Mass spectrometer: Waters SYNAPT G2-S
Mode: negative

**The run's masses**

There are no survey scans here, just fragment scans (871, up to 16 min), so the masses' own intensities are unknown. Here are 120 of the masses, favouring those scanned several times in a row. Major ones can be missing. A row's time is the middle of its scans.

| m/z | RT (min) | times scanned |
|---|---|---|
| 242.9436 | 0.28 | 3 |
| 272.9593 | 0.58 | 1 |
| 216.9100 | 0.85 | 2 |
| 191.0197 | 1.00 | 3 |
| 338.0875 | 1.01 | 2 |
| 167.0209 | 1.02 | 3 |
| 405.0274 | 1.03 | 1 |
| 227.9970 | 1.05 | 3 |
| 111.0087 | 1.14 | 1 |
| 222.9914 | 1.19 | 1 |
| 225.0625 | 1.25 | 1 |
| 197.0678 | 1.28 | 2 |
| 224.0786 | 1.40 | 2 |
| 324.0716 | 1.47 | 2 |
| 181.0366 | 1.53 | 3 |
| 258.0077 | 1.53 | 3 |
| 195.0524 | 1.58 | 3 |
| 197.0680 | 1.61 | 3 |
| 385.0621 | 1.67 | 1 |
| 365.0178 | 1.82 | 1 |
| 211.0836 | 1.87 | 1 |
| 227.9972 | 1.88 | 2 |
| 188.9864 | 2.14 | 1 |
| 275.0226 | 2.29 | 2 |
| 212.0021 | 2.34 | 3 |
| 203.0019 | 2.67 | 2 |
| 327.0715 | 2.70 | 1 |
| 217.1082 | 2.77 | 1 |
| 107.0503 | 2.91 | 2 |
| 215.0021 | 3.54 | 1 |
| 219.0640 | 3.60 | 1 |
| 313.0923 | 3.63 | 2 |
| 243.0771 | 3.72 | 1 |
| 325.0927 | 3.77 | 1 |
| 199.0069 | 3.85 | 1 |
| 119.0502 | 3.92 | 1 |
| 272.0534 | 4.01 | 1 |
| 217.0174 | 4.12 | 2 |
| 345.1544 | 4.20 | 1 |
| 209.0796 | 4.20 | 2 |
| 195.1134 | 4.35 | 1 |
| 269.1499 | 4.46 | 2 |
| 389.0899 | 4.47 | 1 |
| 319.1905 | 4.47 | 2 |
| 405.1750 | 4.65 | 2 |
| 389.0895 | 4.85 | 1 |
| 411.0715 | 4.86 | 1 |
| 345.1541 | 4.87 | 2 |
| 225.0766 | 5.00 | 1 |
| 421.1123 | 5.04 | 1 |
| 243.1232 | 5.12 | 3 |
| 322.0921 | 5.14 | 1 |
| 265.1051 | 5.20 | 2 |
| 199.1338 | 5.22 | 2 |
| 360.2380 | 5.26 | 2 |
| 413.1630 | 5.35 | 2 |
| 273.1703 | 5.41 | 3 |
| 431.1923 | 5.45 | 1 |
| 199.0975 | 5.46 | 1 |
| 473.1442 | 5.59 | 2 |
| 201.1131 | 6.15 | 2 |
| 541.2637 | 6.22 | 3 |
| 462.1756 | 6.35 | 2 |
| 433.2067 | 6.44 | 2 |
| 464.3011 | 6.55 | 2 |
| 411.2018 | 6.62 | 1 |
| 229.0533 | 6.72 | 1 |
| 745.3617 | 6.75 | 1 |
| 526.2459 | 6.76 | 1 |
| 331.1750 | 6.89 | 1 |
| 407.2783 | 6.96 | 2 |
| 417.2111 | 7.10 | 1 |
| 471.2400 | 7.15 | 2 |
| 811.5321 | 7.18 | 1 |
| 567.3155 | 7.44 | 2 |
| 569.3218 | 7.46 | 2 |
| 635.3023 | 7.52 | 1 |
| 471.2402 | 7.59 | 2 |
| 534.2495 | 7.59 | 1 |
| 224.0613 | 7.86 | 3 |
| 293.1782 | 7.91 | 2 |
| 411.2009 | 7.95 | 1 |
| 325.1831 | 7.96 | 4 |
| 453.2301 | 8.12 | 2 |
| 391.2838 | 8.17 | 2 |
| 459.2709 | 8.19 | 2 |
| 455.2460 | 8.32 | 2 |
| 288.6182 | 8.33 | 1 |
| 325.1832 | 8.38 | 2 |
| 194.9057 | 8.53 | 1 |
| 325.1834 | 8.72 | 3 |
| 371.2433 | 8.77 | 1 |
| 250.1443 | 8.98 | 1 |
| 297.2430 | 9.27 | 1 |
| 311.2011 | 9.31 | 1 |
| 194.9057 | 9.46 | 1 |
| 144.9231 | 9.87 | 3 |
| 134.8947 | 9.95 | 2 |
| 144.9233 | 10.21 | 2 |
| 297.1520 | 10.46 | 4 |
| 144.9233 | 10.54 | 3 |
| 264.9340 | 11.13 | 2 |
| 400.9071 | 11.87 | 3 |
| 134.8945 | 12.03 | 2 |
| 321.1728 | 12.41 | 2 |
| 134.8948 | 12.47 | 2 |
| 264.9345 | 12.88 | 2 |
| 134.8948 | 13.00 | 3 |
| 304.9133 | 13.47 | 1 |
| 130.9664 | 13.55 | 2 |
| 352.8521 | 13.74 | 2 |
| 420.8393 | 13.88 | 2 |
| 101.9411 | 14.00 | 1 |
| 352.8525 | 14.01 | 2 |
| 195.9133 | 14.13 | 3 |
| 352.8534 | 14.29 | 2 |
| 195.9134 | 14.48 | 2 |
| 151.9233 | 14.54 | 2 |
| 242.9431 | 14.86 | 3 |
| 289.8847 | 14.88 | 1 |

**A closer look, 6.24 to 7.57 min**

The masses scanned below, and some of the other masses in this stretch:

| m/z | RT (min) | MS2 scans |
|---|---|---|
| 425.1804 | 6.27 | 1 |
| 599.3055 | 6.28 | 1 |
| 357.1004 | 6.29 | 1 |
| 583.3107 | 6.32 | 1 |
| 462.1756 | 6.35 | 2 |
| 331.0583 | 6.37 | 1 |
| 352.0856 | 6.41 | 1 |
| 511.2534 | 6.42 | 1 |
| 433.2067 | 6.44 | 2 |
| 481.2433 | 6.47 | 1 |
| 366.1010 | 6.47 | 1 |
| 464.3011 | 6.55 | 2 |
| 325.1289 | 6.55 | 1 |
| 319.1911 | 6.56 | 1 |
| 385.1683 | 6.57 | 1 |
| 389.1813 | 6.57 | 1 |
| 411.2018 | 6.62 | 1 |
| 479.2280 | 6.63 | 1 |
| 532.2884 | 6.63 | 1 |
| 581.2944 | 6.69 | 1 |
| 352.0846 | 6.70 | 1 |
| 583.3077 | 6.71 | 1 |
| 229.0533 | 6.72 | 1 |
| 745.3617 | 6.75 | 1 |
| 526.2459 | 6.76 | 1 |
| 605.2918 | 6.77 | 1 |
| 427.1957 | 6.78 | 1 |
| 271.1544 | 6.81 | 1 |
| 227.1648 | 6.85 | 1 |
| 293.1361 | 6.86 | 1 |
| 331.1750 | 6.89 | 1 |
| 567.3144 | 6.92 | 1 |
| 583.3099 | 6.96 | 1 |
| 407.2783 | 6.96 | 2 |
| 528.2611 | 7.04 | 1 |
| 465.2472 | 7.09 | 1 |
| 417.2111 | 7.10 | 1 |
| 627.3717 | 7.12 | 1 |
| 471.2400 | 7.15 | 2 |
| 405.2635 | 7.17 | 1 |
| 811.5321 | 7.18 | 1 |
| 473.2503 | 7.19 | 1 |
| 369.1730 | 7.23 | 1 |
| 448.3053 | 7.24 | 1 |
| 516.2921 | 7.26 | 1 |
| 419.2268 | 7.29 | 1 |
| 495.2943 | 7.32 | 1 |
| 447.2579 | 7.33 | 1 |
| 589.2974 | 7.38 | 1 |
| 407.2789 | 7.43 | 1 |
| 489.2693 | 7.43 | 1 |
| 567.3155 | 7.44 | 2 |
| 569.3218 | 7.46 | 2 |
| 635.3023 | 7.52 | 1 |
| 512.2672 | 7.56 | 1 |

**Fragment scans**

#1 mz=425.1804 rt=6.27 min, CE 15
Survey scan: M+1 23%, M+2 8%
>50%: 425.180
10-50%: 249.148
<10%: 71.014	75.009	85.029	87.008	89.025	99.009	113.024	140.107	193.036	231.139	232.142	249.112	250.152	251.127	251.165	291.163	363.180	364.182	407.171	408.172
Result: Tentative composition C21H29O9-. (p = 0.89).
Candidates for C21H30O9 [M-H]-, with the chance of each:
C=C(C(=O)O)C1CCC(C)C2CC(OC3OC(C(=O)O)C(O)C(O)C3O)C(C)=C2C1, p=7%
C=C(C(=O)OC1OC(C(=O)O)C(O)C(O)C1O)C1CCC(C)C2CC(O)C(C)=C2C1, p=6%
CC(C)C(=O)c1cc(COC(C)(C)C)ccc1OC1OC(C(=O)O)C(O)C(O)C1O, p=5%
something else, p=82%
Peak formulas, by exact mass:
71.014: C3H3O2-
75.009: C2H3O3-
85.029: C4H5O2-
87.008: C3H3O3-
89.025: C3H5O3-
99.009: C4H3O3-
113.024: C5H5O3-
193.036: C6H9O7-
231.139: C15H19O2- (C6H10O7 lost)
249.112: C14H17O4- (C7H12O5 lost)
249.148: C15H21O3- (C6H8O6 lost)
251.127: C14H19O4- (C7H10O5 lost)
251.165: C15H23O3- (C6H6O6 lost)
363.180: C20H27O6- (CH2O3 lost)
407.171: C21H27O8- (H2O lost)
425.180: precursor

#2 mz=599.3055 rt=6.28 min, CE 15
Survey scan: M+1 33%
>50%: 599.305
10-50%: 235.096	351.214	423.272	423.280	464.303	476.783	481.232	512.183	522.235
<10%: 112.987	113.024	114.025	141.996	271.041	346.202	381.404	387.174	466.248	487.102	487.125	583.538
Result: Losses from the precursor: C6H8O6 to 423.272. No confident formula. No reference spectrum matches.

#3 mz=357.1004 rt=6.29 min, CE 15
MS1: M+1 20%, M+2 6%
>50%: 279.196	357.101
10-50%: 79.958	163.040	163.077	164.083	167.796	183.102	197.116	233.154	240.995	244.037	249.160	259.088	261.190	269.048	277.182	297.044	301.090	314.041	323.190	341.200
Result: Tentative composition C19H17O7-. Another ion of the same compound would help confirm this. Much of the strong signal is not assigned to this ion.

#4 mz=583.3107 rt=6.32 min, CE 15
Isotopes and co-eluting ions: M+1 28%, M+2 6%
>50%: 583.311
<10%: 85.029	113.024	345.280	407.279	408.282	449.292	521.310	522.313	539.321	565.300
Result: Tentative composition C30H47O11-. (p = 0.51).
Candidates for C30H48O11 [M-H]-, with the chance of each:
Cholic acid glucuronide, CC(CCC(=O)O)C1CCC2C3C(O)CC4CC(OC5OC(C(=O)O)C(O)C(O)C5O)CCC4(C)C3CC(O)C12C, p=27%
hyocholate 6-O-(beta-glucuronate), CC(CCC(=O)O)C1CCC2C3C(O)C(OC4OC(C(=O)O)C(O)C(O)C4O)C4CC(O)CCC4(C)C3CCC12C, p=7%
choloyl-24-O-(beta-glucuronate), CC(CCC(=O)OC1OC(C(=O)O)C(O)C(O)C1O)C1CCC2C3C(O)CC4CC(O)CCC4(C)C3CC(O)C12C, p=5%
CC(CCC(=O)O)C1CCC2C3C(OC4OC(C(=O)O)C(O)C(O)C4O)C(O)C4CC(O)CCC4(C)C3CCC12C, p=5%
something else, p=56%
Peak formulas, by exact mass:
85.029: C4H5O2-
113.024: C5H5O3-
345.280: C23H37O2-
407.279: C24H39O5- (C6H8O6 lost)
449.292: C26H41O6- (C4H6O5 lost)
521.310: C29H45O8- (CH2O3 lost)
539.321: C29H47O9- (CO2 lost)
565.300: C30H45O10- (H2O lost)
583.311: precursor

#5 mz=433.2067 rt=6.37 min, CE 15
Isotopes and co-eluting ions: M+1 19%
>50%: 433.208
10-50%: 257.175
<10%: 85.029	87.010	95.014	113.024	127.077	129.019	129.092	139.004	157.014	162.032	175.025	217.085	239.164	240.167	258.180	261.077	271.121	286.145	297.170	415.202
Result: Likely formula C20H34O10 ([M-H]-, ion C20H33O10-). (p = 0.89).
Peak formulas, by exact mass:
85.029: C4H5O2-
95.014: C5H3O2-
113.024: C5H5O3-
127.077: C7H11O2-
129.019: C5H5O4-
129.092: C7H13O2-
157.014: C6H5O5-
175.025: C6H7O6-
239.164: C14H23O3- (C6H10O7 lost)
257.175: C14H25O4- (C6H8O6 lost)
271.121: C13H19O6- (C7H14O4 lost)
297.170: C16H25O5- (C4H8O5 lost)
433.208: precursor

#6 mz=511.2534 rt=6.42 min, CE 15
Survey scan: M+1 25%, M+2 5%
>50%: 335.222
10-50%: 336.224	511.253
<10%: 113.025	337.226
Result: Likely formula C26H40O10 ([M-H]-, ion C26H39O10-). (p = 0.98).
Peak formulas, by exact mass:
113.025: C5H5O3-
335.222: C20H31O4- (C6H8O6 lost)
511.253: precursor

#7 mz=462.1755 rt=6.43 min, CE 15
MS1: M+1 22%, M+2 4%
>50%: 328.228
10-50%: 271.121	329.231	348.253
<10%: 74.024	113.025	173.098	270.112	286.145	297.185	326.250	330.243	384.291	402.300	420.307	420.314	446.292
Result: Tentative composition C23H28NO9-. This scan alone may not settle the call. Much of the strong signal is not assigned to this ion.

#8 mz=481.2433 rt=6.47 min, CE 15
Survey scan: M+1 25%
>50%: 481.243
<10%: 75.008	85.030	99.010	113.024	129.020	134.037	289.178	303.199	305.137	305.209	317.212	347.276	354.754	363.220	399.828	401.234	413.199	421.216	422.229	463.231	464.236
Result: Likely formula C25H38O9 ([M-H]-, ion C25H37O9-). (p = 0.72).
Candidates for C25H38O9 [M-H]-, with the chance of each:
11-beta-hydroxyandrosterone-3-glucuronide, CC12CC(O)C3C(CCC4CC(OC5OC(C(=O)O)C(O)C(O)C5O)CCC43C)C1CCC2=O, p=34%
CC12COC(=O)CC1CCC1C2CCC2(C)C1CCC2(C)OC1OC(C(=O)O)C(O)C(O)C1O, p=4%
CC12CCC3C(CCC4CC(OC5OC(C(=O)O)C(O)C(O)C5O)CC(O)C43C)C1CCC2=O, p=3%
something else, p=59%
Peak formulas, by exact mass:
75.008: C2H3O3-
85.030: C4H5O2-
99.010: C4H3O3-
113.024: C5H5O3-
129.020: C5H5O4-
305.137: C17H21O5- (C8H16O4 lost)
305.209: C19H29O3- (C6H8O6 lost)
317.212: C20H29O3- (C5H8O6 lost)
363.220: C21H31O5- (C4H6O4 lost)
401.234: C24H33O5- (CH4O4 lost)
413.199: C24H29O6-
463.231: C25H35O8- (H2O lost)
481.243: precursor

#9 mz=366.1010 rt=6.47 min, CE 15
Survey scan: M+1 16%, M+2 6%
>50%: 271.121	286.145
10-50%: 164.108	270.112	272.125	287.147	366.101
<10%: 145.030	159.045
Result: Likely formula C17H21NO6S ([M-H]-, ion C17H20NO6S-). (p = 0.98).
Candidates for C17H21NO6S [M-H]-, with the chance of each:
COc1cc(C=CC=CC(=O)N2CCCCC2)ccc1OS(=O)(=O)O (in silico), p=12%
COc1ccc(C=CC=CC(=O)N2CCCCC2)cc1OS(=O)(=O)O (in silico), p=3%
something else, p=85%
Peak formulas, by exact mass:
159.045: C10H7O2-
164.108: C10H14NO-
270.112: C16H16NO3- (CH4O3S lost)
286.145: C17H20NO3- (SO3 lost)
366.101: precursor

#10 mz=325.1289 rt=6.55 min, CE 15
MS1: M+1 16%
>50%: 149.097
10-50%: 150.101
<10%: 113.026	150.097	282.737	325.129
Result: Likely formula C16H22O7 ([M-H]-, ion C16H21O7-). (p = 0.86).
Peak formulas, by exact mass:
149.097: C10H13O- (C6H8O6 lost)
325.129: precursor

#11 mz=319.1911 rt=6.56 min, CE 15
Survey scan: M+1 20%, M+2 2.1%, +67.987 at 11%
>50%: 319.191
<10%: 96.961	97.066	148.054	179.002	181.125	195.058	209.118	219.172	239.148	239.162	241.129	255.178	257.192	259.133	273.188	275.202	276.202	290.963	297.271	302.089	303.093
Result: Ion formula C19H27O4-; adduct and structure open.

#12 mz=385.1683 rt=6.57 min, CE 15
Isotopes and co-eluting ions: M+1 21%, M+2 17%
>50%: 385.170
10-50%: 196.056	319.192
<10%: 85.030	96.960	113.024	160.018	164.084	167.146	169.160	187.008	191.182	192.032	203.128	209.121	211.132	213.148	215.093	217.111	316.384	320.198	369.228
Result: Likely formula C19H30O6S ([M-H]-, ion C19H29O6S-). This scan alone may not settle the call. (p = 0.90).
Candidates for C19H30O6S [M-H]-, with the chance of each:
CC12CCC(OS(=O)(=O)O)CC1=CCC1C2CCC2(C)C(O)C(O)CC12, p=9%
CC12CCC3C(CCC4C(O)C(OS(=O)(=O)O)CCC43C)C1CCC2=O, p=7%
11-beta-Hydroxyandrosterone-3-sulfate, CC12CC(O)C3C(CCC4CC(OS(=O)(=O)O)CCC43C)C1CCC2=O, p=7%
CC12CCC(O)CC1=CC(O)C1C2CCC2(C)C(OS(=O)(=O)O)CCC12, p=3%
something else, p=74%
Peak formulas, by exact mass:
85.030: C4H5O2-
96.960: HO4S-
113.024: C5H5O3-
169.160: C11H21O-
187.008: C7H7O4S- (C12H22O2 lost)
191.182: C14H23- (C5H6O6S lost)
203.128: C10H19O4- (C9H10O2S lost)
209.121: C9H21O3S- (C10H8O3 lost)
213.148: C12H21O3- (C7H8O3S lost)
215.093: C10H15O5- (C9H14OS lost)
319.192: C19H27O4- (H2O2S lost)
385.170: precursor

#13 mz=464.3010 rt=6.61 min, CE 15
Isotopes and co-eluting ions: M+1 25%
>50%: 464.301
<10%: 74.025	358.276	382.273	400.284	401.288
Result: Ion formula C26H42NO6-; adduct and structure open. (p = 0.98). Class: Steroids and steroid derivatives.
Peak formulas, by exact mass:
74.025: C2H4NO2-
358.276: C23H36NO2- (C3H6O4 lost)
382.273: C25H36NO2-
400.284: C25H38NO3- (CH2O2 + H2O lost)
464.301: precursor

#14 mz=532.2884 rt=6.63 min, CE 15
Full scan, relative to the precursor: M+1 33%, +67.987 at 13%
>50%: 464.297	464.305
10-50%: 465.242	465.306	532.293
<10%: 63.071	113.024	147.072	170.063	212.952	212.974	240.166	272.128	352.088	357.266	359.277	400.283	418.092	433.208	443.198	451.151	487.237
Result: Tentatively glycocholic acid, CC(CCC(=O)NCC(=O)O)C1CCC2C3C(O)CC4CC(O)CCC4(C)C3CC(O)C12C or a related isomer (C26H43NO6, [M-H+HCOONa]-). Another ion of the same compound would help confirm this. (p = 0.56).
Peak formulas, by exact mass:
113.024: C5H5O3-
357.266: C20H37O5- (C7H6NNaO3 lost)
359.277: C20H39O5- (C7H4NNaO3 lost)
464.305: C26H42NO6- (CHNaO2 lost)
532.293: precursor

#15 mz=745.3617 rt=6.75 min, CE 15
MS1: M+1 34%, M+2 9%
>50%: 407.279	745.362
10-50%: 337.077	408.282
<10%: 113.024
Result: Ion formula C36H57O16-; adduct and structure open. (p = 0.98).
Peak formulas, by exact mass:
113.024: C5H5O3-
337.077: C12H17O11-
407.279: C24H39O5-
745.362: precursor

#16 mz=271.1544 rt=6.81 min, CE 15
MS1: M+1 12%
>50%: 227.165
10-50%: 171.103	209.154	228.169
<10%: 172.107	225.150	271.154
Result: Ion formula C14H23O5-; adduct and structure open. (p = 1.00).
Peak formulas, by exact mass:
171.103: C9H15O3- (C5H8O2 lost)
209.154: C13H21O2- (CH2O3 lost)
227.165: C13H23O3- (CO2 lost)
271.154: precursor

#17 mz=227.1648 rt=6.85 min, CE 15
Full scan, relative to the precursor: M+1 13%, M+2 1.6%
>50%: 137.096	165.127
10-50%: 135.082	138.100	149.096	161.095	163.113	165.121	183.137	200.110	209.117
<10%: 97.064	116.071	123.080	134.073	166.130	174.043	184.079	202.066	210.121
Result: Ion formula C13H23O3-; adduct and structure open. (p = 0.92).
Peak formulas, by exact mass:
123.080: C8H11O- (C5H12O2 lost)
137.096: C9H13O- (C4H10O2 lost)
149.096: C10H13O-
163.113: C11H15O-
165.127: C11H17O- (C2H6O2 lost)

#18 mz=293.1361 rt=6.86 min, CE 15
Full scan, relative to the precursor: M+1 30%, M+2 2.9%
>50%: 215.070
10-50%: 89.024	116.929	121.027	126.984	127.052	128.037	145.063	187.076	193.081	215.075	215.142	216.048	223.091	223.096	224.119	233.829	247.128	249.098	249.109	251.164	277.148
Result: Ion formula C14H22NaO5-; adduct and structure open. Another ion of the same compound would help confirm this.

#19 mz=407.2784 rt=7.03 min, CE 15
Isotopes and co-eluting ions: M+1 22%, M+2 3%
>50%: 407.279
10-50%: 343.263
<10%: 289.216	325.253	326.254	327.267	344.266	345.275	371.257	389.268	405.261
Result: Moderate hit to cholic acid, CC(CCC(=O)O)C1CCC2C3C(O)CC4CC(O)CCC4(C)C3CC(O)C12C; C24H40O5 as [M-H]-. The formula is firmer than the structure.
Peak formulas, by exact mass:
289.216: C19H29O2- (C5H10O3 lost)
325.253: C23H33O-
327.267: C23H35O- (CH4O4 lost)
343.263: C23H35O2- (CH2O2 + H2O lost)
371.257: C24H35O3- (2 H2O lost)
389.268: C24H37O4- (H2O lost)
407.279: precursor

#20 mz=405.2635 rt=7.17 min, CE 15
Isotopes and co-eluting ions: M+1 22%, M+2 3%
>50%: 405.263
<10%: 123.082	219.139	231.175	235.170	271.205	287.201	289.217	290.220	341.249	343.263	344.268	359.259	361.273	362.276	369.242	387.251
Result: Ion formula C24H37O5-; adduct and structure open. (p = 1.00).
Peak formulas, by exact mass:
123.082: C8H11O-
219.139: C14H19O2- (C10H18O3 lost)
231.175: C16H23O- (C8H14O4 lost)
235.170: C15H23O2- (C9H14O3 lost)
271.205: C19H27O- (C5H10O4 lost)
287.201: C19H27O2- (C5H10O3 lost)
289.217: C19H29O2- (C5H8O3 lost)
341.249: C23H33O2- (CH2O2 + H2O lost)
343.263: C23H35O2- (CH2O3 lost)
359.259: C23H35O3- (CH2O2 lost)
361.273: C23H37O3- (CO2 lost)
369.242: C24H33O3- (2 H2O lost)
387.251: C24H35O4- (H2O lost)
405.263: precursor

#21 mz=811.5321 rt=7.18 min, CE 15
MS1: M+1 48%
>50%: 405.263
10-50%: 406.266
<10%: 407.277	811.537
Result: Tentative composition C48H75O10-. (p = 0.89).
Peak formulas, by exact mass:
405.263: C24H37O5-
811.537: precursor

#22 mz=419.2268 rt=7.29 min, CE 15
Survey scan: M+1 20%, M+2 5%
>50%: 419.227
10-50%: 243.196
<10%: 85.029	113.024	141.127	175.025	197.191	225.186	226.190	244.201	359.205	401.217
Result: Likely formula C20H36O9 ([M-H]-, ion C20H35O9-). (p = 0.99).
Peak formulas, by exact mass:
85.029: C4H5O2-
113.024: C5H5O3-
141.127: C9H17O-
197.191: C13H25O-
225.186: C14H25O2- (C6H10O7 lost)
243.196: C14H27O3- (C6H8O6 lost)
359.205: C18H31O7- (C2H4O2 lost)
401.217: C20H33O8- (H2O lost)
419.227: precursor

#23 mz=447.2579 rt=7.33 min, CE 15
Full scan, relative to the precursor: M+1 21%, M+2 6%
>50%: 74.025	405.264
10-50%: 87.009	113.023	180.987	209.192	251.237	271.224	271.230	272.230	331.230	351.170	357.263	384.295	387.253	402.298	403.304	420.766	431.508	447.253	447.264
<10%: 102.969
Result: Losses from the precursor: C6H8O6 to 271.224. No confident formula. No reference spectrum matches.

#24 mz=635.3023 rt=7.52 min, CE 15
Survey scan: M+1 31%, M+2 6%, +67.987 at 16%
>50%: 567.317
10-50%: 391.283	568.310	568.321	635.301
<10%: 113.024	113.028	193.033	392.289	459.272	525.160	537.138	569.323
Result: Tentative composition C31H48NaO12-. Another ion of the same compound would help confirm this. (p = 0.64).
Peak formulas, by exact mass:
113.024: C5H5O3-
459.272: C25H40NaO6- (C6H8O6 lost)
635.301: precursor

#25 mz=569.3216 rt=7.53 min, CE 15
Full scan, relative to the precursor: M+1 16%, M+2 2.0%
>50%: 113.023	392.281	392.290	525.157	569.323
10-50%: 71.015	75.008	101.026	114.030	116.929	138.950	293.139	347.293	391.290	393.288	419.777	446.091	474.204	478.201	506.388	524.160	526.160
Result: Losses from the precursor: C6H8O6 to 393.288. No confident formula. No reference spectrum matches.

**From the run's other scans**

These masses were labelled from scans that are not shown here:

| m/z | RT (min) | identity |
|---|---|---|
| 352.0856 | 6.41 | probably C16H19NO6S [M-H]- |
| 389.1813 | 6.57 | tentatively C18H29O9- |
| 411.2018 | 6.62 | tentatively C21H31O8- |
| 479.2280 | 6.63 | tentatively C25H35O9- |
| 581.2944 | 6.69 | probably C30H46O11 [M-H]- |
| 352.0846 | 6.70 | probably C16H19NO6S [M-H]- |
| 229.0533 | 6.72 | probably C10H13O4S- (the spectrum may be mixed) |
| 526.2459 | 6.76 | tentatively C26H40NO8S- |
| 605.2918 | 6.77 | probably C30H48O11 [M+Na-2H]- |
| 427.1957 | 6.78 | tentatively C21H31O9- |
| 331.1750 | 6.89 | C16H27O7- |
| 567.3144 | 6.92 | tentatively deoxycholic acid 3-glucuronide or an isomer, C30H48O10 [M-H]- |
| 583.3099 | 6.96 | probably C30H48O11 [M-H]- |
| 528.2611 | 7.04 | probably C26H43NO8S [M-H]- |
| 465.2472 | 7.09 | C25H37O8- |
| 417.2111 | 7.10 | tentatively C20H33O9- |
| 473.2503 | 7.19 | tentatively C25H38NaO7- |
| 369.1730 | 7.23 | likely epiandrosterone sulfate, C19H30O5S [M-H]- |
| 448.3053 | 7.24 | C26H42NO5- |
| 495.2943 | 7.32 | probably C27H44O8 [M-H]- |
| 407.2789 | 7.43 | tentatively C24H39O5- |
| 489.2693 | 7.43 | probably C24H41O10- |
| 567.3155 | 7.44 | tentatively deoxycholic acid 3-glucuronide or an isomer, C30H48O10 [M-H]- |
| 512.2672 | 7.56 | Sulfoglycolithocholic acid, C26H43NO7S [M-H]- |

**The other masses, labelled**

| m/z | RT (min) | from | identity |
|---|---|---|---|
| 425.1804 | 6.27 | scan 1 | tentatively C21H29O9- |
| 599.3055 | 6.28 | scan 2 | unknown |
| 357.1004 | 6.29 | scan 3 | tentatively C19H17O7- (the spectrum may be mixed) |
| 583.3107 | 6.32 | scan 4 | tentatively C30H47O11- |
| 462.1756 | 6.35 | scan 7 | tentatively C23H28NO9- (the spectrum may be mixed) |
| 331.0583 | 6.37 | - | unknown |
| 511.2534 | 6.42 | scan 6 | probably C26H40O10 [M-H]- |
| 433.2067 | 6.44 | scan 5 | probably C20H34O10 [M-H]- |
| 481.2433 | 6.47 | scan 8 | probably C25H38O9 [M-H]- |
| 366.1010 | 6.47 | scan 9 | probably C17H21NO6S [M-H]- |
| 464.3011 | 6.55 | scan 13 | C26H42NO6- |
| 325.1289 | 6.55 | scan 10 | probably C16H22O7 [M-H]- |
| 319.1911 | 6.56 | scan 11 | probably C19H27O4- |
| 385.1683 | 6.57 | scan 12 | probably C19H30O6S [M-H]- |
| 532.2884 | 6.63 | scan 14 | tentatively glycocholic acid or an isomer, C26H43NO6 [M-H+HCOONa]- |
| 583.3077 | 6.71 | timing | probably [M-H]- of the molecule that gives 605.2918 (C30H48O11) |
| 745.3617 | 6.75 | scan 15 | C36H57O16- |
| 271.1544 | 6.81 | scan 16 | C14H23O5- |
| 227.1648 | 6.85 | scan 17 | C13H23O3- |
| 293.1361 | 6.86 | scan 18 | probably C14H22NaO5- |
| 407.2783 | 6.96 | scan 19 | tentatively cholic acid or an isomer, C24H40O5 [M-H]- |
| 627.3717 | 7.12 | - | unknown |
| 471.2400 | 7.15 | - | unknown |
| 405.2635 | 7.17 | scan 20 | C24H37O5- |
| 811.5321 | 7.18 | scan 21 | tentatively C48H75O10- |
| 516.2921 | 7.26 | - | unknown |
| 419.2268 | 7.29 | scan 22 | probably C20H36O9 [M-H]- |
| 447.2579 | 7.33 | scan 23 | unknown |
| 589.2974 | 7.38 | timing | probably [M+Na-2H]- of the molecule that gives 567.3155 (tentatively deoxycholic acid 3-glucuronide or an isomer) |
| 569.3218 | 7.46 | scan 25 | unknown |
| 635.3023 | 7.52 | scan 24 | tentatively C31H48NaO12- |

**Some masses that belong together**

- At 6.77 min, 2 masses probably come from one molecule, C30H48O11: 605.2918 [M+Na-2H]- and 583.3077 [M-H]-.
- At 7.44 min, 2 masses probably come from one molecule, tentatively deoxycholic acid 3-glucuronide or an isomer (C30H48O10): 567.3155 [M-H]- and 589.2974 [M+Na-2H]-.